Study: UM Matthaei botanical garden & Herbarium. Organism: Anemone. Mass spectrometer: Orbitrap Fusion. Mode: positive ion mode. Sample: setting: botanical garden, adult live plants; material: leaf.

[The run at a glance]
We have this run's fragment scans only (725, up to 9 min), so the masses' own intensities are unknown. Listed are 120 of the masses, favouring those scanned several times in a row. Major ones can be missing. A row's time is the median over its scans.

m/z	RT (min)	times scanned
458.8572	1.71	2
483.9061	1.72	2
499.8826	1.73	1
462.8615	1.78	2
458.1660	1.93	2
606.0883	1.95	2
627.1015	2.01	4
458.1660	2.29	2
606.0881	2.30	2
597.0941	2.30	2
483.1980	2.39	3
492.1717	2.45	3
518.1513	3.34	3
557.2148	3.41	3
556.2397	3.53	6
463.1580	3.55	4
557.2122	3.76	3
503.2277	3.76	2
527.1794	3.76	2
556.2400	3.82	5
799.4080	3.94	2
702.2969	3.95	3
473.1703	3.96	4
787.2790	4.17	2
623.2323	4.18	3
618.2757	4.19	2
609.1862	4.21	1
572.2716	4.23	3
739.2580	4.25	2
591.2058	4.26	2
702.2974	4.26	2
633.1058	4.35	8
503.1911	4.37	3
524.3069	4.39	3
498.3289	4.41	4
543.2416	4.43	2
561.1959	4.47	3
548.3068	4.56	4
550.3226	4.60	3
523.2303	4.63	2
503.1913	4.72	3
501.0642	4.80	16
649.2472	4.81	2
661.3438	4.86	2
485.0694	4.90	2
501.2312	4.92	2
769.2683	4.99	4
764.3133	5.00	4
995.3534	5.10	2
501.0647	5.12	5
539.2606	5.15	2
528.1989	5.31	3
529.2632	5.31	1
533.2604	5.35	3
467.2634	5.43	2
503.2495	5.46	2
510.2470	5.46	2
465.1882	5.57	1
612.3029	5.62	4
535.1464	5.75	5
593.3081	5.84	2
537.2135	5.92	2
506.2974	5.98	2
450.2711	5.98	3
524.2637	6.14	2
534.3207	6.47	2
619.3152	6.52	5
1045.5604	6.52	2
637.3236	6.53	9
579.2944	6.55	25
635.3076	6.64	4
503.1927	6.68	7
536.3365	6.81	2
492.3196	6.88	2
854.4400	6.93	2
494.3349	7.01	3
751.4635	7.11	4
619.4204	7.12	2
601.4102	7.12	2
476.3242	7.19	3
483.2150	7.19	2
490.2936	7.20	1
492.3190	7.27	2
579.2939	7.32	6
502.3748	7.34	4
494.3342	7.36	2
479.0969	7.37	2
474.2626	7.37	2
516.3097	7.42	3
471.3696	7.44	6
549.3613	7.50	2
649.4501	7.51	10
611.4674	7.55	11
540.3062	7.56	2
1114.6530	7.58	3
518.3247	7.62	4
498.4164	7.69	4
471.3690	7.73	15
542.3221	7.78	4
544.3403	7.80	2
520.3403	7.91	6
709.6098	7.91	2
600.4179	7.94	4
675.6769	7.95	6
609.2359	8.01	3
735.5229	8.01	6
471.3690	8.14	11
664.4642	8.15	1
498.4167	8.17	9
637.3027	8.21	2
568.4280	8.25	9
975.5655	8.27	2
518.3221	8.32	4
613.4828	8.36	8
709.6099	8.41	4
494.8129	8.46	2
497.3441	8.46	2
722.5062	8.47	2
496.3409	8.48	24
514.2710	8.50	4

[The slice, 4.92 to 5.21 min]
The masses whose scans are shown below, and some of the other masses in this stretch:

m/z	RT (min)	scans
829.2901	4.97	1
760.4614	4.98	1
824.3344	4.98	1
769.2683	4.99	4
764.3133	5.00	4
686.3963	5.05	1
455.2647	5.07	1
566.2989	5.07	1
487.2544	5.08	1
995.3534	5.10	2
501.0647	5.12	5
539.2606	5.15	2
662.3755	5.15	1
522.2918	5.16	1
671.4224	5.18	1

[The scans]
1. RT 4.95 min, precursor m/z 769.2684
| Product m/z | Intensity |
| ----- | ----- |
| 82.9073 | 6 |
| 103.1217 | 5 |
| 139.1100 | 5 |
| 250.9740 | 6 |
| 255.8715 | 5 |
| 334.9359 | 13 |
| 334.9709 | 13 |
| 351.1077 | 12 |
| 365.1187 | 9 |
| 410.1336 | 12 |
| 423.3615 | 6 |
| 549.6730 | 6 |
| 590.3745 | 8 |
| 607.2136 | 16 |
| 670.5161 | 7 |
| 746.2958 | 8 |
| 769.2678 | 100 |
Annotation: Ion formula probably C37H46NaO16+.

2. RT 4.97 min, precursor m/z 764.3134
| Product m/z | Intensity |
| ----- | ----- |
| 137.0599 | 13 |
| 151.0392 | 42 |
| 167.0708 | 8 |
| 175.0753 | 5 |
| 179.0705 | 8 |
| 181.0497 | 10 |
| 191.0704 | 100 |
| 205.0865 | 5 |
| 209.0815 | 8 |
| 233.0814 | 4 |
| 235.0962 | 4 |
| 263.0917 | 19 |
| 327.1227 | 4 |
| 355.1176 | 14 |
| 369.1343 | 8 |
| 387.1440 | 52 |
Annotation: Tentatively COc1cc(C2OC(c3cc(OC)c(OC(CO)C(O)c4ccc(OC5OC(CO)C(O)C(O)C5O)c(OC)c4)c(OC)c3)C3COCC23)ccc1O or a related isomer (C37H46O16, [M+NH4]+). Confidence 0.52.
Peak assignments:
  137.0599: C8H9O2+
  151.0392: C8H7O3+
  167.0708: C9H11O3+
  175.0753: C11H11O2+
  179.0705: C10H11O3+
  181.0497: C9H9O4+
  191.0704: C11H11O3+
  205.0865: C12H13O3+
  209.0815: C11H13O4+
  233.0814: C13H13O4+
  235.0962: C13H15O4+
  263.0917: C14H15O5+
  327.1227: C19H19O5+
  355.1176: C20H19O6+
  369.1343: C21H21O6+
  387.1440: C21H23O7+

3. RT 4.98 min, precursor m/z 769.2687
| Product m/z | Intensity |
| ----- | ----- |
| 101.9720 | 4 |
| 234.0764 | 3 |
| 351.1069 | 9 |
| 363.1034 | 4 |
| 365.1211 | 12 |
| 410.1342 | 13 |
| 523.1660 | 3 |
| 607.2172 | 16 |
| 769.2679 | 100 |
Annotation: Elutes with scan 2, and the two masses fit one molecule, C37H46O16, as [M+NH4]+ there and [M+Na]+ here. So this ion is probably C37H46NaO16+.
Peak assignments:
  363.1034: C25H15O3+
  365.1211: C16H22NaO8+
  410.1342: C21H23NaO7+•
  607.2172: C31H36NaO11+
  769.2679: precursor
Candidates for C37H46O16 [M+Na]+, with the chance of each:
  COc1cc(C2OCC3C(c4cc(OC)c(OC(CO)C(O)c5ccc(OC6OC(CO)C(O)C(O)C6O)c(OC)c5)c(OC)c4)OCC23)ccc1O (in silico), p=14%
  COc1cc(C2OC(c3cc(OC)c(OC(CO)C(O)c4ccc(OC5OC(CO)C(O)C(O)C5O)c(OC)c4)c(OC)c3)C3COCC23)ccc1O, p=4%
  something else, p=82%

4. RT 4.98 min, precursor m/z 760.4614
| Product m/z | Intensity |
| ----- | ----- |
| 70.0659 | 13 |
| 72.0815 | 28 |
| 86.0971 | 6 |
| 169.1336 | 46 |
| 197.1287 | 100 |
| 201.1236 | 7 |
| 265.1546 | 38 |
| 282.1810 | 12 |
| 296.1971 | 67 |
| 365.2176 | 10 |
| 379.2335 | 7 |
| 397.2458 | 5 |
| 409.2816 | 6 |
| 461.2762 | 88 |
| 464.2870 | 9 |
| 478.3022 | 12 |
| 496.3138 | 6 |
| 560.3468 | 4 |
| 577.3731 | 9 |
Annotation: Small ions: 169.1336 C9H17N2O+, 86.0971 C5H12N+.

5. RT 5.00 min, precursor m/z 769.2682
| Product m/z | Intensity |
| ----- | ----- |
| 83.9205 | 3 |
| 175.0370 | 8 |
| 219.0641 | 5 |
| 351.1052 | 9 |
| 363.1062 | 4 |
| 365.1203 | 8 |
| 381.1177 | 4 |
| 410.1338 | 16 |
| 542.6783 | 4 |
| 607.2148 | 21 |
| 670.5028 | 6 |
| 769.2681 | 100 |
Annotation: Appears at about the same time as scan 2, and the two masses fit one molecule, C37H46O16, as [M+NH4]+ there and [M+Na]+ here. That would make the ion C37H46NaO16+.
Peak assignments:
  175.0370: C8H8NaO3+
  219.0641: C10H12NaO4+
  351.1052: C15H20NaO8+
  363.1062: C16H20NaO8+
  365.1203: C16H22NaO8+
  410.1338: C21H23NaO7+•
  607.2148: C31H36NaO11+
  769.2681: precursor
Candidates for C37H46O16 [M+Na]+, with the chance of each:
  COc1cc(C2OCC3C(c4cc(OC)c(OC(CO)C(O)c5ccc(OC6OC(CO)C(O)C(O)C6O)c(OC)c5)c(OC)c4)OCC23)ccc1O (in silico), p=14%
  COc1cc(C2OC(c3cc(OC)c(OC(CO)C(O)c4ccc(OC5OC(CO)C(O)C(O)C5O)c(OC)c4)c(OC)c3)C3COCC23)ccc1O, p=4%
  something else, p=82%

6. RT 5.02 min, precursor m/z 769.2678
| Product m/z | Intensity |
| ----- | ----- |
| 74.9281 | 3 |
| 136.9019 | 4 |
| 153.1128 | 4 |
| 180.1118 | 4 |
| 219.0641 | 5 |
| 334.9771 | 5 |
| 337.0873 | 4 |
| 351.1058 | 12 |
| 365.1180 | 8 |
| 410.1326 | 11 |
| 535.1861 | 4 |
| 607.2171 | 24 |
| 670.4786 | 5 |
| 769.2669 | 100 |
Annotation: Comes out with scan 2, and the two masses fit one molecule, C37H46O16, as [M+NH4]+ there and [M+Na]+ here. The ion is then C37H46NaO16+.
Peak assignments:
  219.0641: C10H12NaO4+
  337.0873: C23H13O3+
  351.1058: C15H20NaO8+
  365.1180: C25H17O3+
  607.2171: C31H36NaO11+
  769.2669: precursor
Candidates for C37H46O16 [M+Na]+, with the chance of each:
  COc1cc(C2OCC3C(c4cc(OC)c(OC(CO)C(O)c5ccc(OC6OC(CO)C(O)C(O)C6O)c(OC)c5)c(OC)c4)OCC23)ccc1O (in silico), p=14%
  COc1cc(C2OC(c3cc(OC)c(OC(CO)C(O)c4ccc(OC5OC(CO)C(O)C(O)C5O)c(OC)c4)c(OC)c3)C3COCC23)ccc1O, p=4%
  something else, p=82%

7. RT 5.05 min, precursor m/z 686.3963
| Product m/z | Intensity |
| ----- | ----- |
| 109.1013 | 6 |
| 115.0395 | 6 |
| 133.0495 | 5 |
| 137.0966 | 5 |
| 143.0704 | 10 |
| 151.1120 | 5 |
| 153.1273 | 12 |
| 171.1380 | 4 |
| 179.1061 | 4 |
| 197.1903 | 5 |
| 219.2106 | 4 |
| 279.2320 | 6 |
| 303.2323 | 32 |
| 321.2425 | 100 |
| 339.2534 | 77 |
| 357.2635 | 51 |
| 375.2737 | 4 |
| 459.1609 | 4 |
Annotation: Ion formula probably C31H60NO15+. Confidence 0.79.
Peak assignments:
  109.1013: C8H13+
  115.0395: C5H7O3+
  133.0495: C5H9O4+
  137.0966: C9H13O+
  143.0704: C7H11O3+
  151.1120: C10H15O+
  153.1273: C10H17O+
  171.1380: C10H19O2+
  179.1061: C11H15O2+
  197.1903: C13H25O+
  219.2106: C16H27+
  279.2320: C18H31O2+
  303.2323: C20H31O2+
  321.2425: C20H33O3+
  339.2534: C20H35O4+
  357.2635: C20H37O5+
  375.2737: C20H39O6+

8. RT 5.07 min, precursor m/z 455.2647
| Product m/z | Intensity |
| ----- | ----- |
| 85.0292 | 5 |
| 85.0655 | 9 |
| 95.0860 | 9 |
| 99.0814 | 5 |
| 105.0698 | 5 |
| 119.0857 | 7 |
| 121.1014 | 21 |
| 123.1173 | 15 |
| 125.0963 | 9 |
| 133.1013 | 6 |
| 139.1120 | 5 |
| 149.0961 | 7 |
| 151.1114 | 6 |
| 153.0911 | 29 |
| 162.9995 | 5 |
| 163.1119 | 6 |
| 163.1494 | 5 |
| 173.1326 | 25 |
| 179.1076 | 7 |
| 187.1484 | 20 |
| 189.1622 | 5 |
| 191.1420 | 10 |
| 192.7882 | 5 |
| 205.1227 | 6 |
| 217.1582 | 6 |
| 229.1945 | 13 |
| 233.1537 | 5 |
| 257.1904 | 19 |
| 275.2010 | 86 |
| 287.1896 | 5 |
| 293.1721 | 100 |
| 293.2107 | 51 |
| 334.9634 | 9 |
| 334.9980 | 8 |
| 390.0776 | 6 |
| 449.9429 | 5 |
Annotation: Ion formula probably C24H39O8+. Confidence 0.62.
Peak assignments:
  85.0292: C4H5O2+
  85.0655: C5H9O+
  95.0860: C7H11+
  99.0814: C6H11O+
  105.0698: C8H9+
  119.0857: C9H11+
  121.1014: C9H13+
  123.1173: C9H15+
  125.0963: C8H13O+
  133.1013: C10H13+
  139.1120: C9H15O+
  149.0961: C10H13O+
  151.1114: C10H15O+
  153.0911: C9H13O2+
  163.1119: C11H15O+
  163.1494: C12H19+
  173.1326: C13H17+
  179.1076: C11H15O2+
  187.1484: C14H19+
  205.1227: C13H17O2+
  217.1582: C15H21O+
  229.1945: C17H25+
  233.1537: C15H21O2+
  257.1904: C18H25O+
  275.2010: C18H27O2+
  293.2107: C18H29O3+

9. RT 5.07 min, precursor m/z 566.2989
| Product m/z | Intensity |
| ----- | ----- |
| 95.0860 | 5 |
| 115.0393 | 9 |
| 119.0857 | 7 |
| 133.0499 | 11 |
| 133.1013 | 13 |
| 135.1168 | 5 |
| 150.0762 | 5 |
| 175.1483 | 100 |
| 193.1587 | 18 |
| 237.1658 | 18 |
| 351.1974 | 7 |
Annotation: Small ions: 150.0762 C5H12NO4+, 133.1013 C10H13+, 133.0499 C5H9O4+, 119.0857 C9H11+, 115.0393 C5H7O3+.

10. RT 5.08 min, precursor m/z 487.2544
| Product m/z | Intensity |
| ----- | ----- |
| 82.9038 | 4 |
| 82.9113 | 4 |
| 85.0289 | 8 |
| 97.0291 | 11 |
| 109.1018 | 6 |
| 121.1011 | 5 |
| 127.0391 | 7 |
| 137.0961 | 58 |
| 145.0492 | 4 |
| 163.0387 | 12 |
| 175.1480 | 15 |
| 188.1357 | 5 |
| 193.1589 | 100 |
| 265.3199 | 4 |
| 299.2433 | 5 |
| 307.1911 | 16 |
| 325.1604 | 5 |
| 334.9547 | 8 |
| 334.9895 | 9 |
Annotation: Candidate ion formulas, none certain: C24H39O10+ 0.63. If right, neutral C24H38O10, [M+H]+. Assuming C24H39O10+: fragments: 307.1911 C18H27O4+, 193.1589 C13H21O+, 175.1480 C13H19+, 163.0387 C9H7O3+, 145.0492 C6H9O4+, 137.0961 C9H13O+, 127.0391 C6H7O3+, 121.1011 C9H13+, 109.1018 C8H13+, 97.0291 C5H5O2+, 85.0289 C4H5O2+. Precursor loses C6H12O6 to 307.1911.

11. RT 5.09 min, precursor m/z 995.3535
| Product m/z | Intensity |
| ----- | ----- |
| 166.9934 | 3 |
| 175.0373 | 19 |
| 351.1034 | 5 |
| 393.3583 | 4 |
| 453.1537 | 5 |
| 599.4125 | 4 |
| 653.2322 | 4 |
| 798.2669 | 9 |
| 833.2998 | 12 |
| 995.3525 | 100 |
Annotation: Ion C48H60NaO21+, likely [M+Na]+ of C48H60O21; structure open. Confidence 0.93. Likely class: Lignan glycosides.
Peak assignments:
  175.0373: C8H8NaO3+
  351.1034: C24H15O3+
  599.4125: C40H55O4+
  653.2322: C27H41O18+
  833.2998: C42H50NaO16+
  995.3525: precursor
Candidates for C48H60O21 [M+Na]+, with the chance of each:
  COc1cc(C(O)C(CO)Oc2c(OC)cc(C3OCC4C(c5cc(OC)c(OC(CO)C(O)c6ccc(OC7OC(CO)C(O)C(O)C7O)c(OC)c6)c(OC)c5)OCC34)cc2OC)ccc1O (in silico), p=8%
  COc1cc(C(O)C(CO)Oc2c(OC)cc(C3CC4OC(c5cc(OC)c(OC(CO)C(O)c6ccc(OC7OC(CO)C(O)C(O)C7O)c(OC)c6)c(OC)c5)CC4O3)cc2OC)ccc1O (in silico), p=6%
  something else, p=86%

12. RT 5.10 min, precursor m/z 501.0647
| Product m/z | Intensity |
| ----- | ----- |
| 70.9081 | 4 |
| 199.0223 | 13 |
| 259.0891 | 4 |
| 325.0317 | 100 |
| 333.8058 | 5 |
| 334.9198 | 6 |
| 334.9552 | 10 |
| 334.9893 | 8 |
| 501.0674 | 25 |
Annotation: Ion C21H18NaO13+, likely [M+Na]+ of C21H18O13; structure open. Confidence 0.98. Likely class: Flavonoids.
Peak assignments:
  199.0223: C6H8NaO6+
  325.0317: C15H10NaO7+
  334.9893: C10H7O13+
  501.0674: precursor
Candidates for C21H18O13 [M+Na]+, with the chance of each:
  Quercetin-3-O-glucuronide, O=C(O)C1OC(Oc2c(-c3ccc(O)c(O)c3)oc3cc(O)cc(O)c3c2=O)C(O)C(O)C1O, p=23%
  O=C(O)C1OC(Oc2cc(O)cc3oc(-c4ccc(O)c(O)c4)c(O)c(=O)c23)C(O)C(O)C1O, p=4%
  something else, p=73%

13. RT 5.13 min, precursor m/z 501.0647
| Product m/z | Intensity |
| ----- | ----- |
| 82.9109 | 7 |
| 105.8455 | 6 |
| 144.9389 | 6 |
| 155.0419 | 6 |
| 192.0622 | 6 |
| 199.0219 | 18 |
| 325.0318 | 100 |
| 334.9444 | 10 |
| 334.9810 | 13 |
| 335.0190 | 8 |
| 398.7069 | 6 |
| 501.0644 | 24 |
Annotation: Ion formula C21H18NaO13+; adduct and structure open. Confidence 0.93.
Peak assignments:
  199.0219: C6H8NaO6+
  325.0318: C15H10NaO7+
  501.0644: precursor
Candidates for C21H18O13 [M+Na]+, with the chance of each:
  O=C(O)C1OC(Oc2c(O)cc(O)c3c(=O)c(O)c(-c4ccc(O)cc4)oc23)C(O)C(O)C1O, p=20%
  O=C(O)C1OC(OOc2c(-c3ccc(O)cc3)oc3cc(O)cc(O)c3c2=O)C(O)C(O)C1O, p=4%
  something else, p=76%

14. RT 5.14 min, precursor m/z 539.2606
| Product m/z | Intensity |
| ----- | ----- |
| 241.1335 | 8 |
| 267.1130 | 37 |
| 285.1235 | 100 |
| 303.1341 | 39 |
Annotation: Candidate ion formulas, none certain: C26H39N2O10+ 0.74. Assuming C26H39N2O10+: fragment formulas: 303.1341 C16H19N2O4+, 285.1235 C16H17N2O3+, 267.1130 C16H15N2O2+, 241.1335 C15H17N2O+.

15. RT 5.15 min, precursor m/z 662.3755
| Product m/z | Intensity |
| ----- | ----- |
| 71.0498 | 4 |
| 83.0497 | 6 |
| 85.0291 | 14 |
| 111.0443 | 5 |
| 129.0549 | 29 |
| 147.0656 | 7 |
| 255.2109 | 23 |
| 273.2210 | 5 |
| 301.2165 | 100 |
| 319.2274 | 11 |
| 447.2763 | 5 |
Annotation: Ion C32H56NO13+, likely [M+NH4]+ of C32H52O13; structure open. Confidence 0.98. Likely class: Prenol lipids.
Peak assignments:
  71.0498: C4H7O+
  83.0497: C5H7O+
  85.0291: C4H5O2+
  111.0443: C6H7O2+
  129.0549: C6H9O3+
  147.0656: C6H11O4+
  255.2109: C19H27+
  273.2210: C19H29O+
  301.2165: C20H29O2+
  319.2274: C20H31O3+

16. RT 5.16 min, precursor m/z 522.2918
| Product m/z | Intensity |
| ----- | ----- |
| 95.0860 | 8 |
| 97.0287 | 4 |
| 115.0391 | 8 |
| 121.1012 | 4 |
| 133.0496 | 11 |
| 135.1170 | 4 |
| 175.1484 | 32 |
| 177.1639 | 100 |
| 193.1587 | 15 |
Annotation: Ion C24H44NO11+, likely [M+NH4]+ of C24H40O11; structure open. Confidence 0.98.
Peak assignments:
  95.0860: C7H11+
  97.0287: C5H5O2+
  115.0391: C5H7O3+
  121.1012: C9H13+
  133.0496: C5H9O4+
  135.1170: C10H15+
  175.1484: C13H19+
  177.1639: C13H21+
  193.1587: C13H21O+

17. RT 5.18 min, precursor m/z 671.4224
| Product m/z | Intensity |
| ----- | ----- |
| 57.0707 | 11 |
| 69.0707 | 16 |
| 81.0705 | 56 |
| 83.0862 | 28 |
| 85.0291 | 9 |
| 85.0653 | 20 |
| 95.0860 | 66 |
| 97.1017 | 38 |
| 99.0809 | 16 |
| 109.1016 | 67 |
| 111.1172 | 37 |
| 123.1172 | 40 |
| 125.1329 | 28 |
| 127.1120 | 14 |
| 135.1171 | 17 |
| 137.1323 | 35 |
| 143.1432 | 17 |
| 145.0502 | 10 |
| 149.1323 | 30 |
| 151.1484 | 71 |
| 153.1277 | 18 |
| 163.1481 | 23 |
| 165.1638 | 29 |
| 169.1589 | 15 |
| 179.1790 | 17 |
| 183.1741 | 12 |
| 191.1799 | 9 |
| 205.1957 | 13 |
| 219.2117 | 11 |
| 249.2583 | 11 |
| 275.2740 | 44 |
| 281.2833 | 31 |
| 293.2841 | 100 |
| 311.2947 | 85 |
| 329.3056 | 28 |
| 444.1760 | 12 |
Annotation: Ion C32H63O14+, likely [M+H]+ of C32H62O14; structure open. Confidence 0.95.
Peak assignments:
  57.0707: C4H9+
  69.0707: C5H9+
  81.0705: C6H9+
  83.0862: C6H11+
  85.0291: C4H5O2+
  85.0653: C5H9O+
  95.0860: C7H11+
  97.1017: C7H13+
  99.0809: C6H11O+
  109.1016: C8H13+
  111.1172: C8H15+
  123.1172: C9H15+
  125.1329: C9H17+
  127.1120: C8H15O+
  135.1171: C10H15+
  137.1323: C10H17+
  143.1432: C9H19O+
  145.0502: C6H9O4+
  149.1323: C11H17+
  151.1484: C11H19+
  153.1277: C10H17O+
  163.1481: C12H19+
  165.1638: C12H21+
  169.1589: C11H21O+
  179.1790: C13H23+
  183.1741: C12H23O+
  191.1799: C14H23+
  205.1957: C15H25+
  219.2117: C16H27+
  249.2583: C18H33+
  275.2740: C20H35+
  293.2841: C20H37O+
  311.2947: C20H39O2+
  329.3056: C20H41O3+

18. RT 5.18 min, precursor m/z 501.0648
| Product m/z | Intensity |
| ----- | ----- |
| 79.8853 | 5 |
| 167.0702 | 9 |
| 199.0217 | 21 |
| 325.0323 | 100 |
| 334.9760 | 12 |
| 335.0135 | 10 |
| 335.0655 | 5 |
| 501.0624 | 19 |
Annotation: Ion formula C21H18NaO13+; adduct and structure open. Confidence 0.99.
Peak assignments:
  167.0702: C9H11O3+
  199.0217: C6H8NaO6+
  325.0323: C15H10NaO7+
  501.0624: precursor

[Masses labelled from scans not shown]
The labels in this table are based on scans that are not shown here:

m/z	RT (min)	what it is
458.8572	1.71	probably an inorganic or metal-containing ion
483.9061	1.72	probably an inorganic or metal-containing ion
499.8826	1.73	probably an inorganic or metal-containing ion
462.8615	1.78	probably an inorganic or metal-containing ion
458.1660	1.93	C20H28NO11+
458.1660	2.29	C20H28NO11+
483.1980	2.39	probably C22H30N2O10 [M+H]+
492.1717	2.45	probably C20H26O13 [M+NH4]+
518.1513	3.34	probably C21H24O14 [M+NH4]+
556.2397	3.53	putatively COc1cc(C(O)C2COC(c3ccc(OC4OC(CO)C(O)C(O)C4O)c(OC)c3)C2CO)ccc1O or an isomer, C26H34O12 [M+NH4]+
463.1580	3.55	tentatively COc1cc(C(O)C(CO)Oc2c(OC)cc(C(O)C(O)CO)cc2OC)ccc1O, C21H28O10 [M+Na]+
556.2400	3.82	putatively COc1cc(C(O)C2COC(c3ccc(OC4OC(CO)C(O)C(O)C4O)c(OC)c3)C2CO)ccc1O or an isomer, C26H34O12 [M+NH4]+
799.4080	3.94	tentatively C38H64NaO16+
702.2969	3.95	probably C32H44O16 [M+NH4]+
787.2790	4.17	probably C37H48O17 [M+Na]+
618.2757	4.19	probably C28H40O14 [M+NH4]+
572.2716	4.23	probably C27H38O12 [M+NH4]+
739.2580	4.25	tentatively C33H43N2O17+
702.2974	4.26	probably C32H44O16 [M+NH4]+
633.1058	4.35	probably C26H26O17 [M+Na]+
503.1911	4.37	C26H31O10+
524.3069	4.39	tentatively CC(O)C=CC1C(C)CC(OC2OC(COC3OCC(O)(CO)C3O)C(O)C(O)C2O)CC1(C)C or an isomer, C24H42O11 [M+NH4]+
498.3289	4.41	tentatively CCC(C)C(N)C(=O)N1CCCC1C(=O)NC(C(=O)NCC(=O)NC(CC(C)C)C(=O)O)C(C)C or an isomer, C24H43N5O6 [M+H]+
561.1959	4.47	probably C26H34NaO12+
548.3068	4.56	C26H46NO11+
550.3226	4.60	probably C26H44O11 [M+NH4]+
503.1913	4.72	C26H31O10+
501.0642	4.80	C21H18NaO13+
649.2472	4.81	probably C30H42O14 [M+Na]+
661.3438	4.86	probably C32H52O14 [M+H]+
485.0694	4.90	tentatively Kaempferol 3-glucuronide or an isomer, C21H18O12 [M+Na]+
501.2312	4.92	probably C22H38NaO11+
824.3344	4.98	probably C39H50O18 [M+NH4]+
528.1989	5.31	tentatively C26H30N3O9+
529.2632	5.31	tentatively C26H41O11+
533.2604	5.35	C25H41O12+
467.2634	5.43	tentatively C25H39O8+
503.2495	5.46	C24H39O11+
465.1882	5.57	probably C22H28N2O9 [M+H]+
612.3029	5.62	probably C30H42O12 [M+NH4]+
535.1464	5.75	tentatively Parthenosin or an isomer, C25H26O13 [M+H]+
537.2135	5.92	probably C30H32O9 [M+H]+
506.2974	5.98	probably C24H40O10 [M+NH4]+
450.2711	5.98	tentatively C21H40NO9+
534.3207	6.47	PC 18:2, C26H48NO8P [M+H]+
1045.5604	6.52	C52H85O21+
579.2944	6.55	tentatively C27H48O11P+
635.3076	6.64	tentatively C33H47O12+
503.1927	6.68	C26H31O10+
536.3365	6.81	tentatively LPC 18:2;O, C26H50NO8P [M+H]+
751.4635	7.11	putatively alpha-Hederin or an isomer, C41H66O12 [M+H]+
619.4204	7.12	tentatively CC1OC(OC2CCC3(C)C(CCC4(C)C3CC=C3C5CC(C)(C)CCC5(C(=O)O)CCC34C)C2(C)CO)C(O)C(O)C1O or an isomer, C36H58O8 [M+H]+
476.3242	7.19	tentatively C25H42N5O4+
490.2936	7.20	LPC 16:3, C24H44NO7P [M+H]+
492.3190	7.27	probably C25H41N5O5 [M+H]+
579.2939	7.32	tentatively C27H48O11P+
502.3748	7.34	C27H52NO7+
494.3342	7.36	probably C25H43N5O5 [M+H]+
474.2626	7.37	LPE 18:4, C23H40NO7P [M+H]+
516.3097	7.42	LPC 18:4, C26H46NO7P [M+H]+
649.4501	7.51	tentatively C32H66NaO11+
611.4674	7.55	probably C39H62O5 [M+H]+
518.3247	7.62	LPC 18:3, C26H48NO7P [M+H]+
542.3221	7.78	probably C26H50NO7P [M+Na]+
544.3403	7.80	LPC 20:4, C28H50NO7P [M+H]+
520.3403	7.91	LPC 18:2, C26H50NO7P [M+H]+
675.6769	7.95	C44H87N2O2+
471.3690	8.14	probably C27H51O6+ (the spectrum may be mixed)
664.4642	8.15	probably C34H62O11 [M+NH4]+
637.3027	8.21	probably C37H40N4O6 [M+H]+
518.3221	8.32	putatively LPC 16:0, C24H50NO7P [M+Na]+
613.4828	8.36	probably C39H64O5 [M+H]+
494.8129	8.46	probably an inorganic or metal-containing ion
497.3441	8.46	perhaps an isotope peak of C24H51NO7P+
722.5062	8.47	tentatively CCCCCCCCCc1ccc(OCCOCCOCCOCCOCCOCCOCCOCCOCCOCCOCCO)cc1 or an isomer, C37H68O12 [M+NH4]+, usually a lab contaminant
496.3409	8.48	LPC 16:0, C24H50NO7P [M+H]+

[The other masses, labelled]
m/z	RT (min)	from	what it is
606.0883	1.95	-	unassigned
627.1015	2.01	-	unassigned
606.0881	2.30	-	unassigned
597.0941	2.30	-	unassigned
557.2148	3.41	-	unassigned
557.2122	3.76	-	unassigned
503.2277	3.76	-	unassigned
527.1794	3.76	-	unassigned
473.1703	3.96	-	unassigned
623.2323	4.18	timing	probably [M+Na]+ of the molecule that gives 618.2757 (C28H40O14)
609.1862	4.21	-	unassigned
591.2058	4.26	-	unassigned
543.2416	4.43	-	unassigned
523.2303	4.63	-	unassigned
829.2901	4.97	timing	probably [M+Na]+ of the molecule that gives 824.3344 (C39H50O18)
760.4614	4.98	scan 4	unassigned
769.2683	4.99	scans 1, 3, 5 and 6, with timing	probably [M+Na]+ of the molecule that gives 764.3133 (C37H46O16)
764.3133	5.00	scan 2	tentatively COc1cc(C2OC(c3cc(OC)c(OC(CO)C(O)c4ccc(OC5OC(CO)C(O)C(O)C5O)c(OC)c4)c(OC)c3)C3COCC23)ccc1O or an isomer, C37H46O16 [M+NH4]+
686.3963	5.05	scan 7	tentatively C31H60NO15+
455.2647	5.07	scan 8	tentatively C24H39O8+
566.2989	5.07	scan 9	unassigned
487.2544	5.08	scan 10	unassigned
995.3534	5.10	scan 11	probably C48H60O21 [M+Na]+
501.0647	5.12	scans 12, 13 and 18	probably C21H18O13 [M+Na]+
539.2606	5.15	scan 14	unassigned
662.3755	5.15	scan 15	probably C32H52O13 [M+NH4]+
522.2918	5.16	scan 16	probably C24H40O11 [M+NH4]+
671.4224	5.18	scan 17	probably C32H62O14 [M+H]+
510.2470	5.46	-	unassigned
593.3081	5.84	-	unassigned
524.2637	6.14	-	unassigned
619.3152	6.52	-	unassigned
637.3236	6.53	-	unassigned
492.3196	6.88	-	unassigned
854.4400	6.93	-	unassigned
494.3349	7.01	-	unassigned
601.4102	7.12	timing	probably [M+H-H2O]+ of the molecule that gives 619.4204 (C36H58O8)
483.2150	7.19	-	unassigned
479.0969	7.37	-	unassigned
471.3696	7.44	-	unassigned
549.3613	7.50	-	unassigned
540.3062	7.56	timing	probably [M+Na]+ of the molecule that gives 518.3247 (LPC 18:3)
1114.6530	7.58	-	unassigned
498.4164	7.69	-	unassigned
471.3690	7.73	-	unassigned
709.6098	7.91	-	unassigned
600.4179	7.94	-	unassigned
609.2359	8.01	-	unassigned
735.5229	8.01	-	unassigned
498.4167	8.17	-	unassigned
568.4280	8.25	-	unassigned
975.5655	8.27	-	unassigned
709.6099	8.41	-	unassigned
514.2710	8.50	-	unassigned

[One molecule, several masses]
- At 4.19 min, 2 masses probably come from one molecule, C28H40O14: 618.2757 [M+NH4]+ and 623.2323 [M+Na]+.
- At 4.98 min, 2 masses probably come from one molecule, C39H50O18: 824.3344 [M+NH4]+ and 829.2901 [M+Na]+.
- At 5.00 min, 2 masses probably come from one molecule, tentatively COc1cc(C2OC(c3cc(OC)c(OC(CO)C(O)c4ccc(OC5OC(CO)C(O)C(O)C5O)c(OC)c4)c(OC)c3)C3COCC23)ccc1O or an isomer (C37H46O16): 764.3133 [M+NH4]+ and 769.2683 [M+Na]+.
- At 7.12 min, 2 masses probably come from one molecule, tentatively CC1OC(OC2CCC3(C)C(CCC4(C)C3CC=C3C5CC(C)(C)CCC5(C(=O)O)CCC34C)C2(C)CO)C(O)C(O)C1O or an isomer (C36H58O8): 619.4204 [M+H]+ and 601.4102 [M+H-H2O]+.
- At 7.62 min, 2 masses probably come from one molecule, LPC 18:3 (C26H48NO7P): 518.3247 [M+H]+ and 540.3062 [M+Na]+.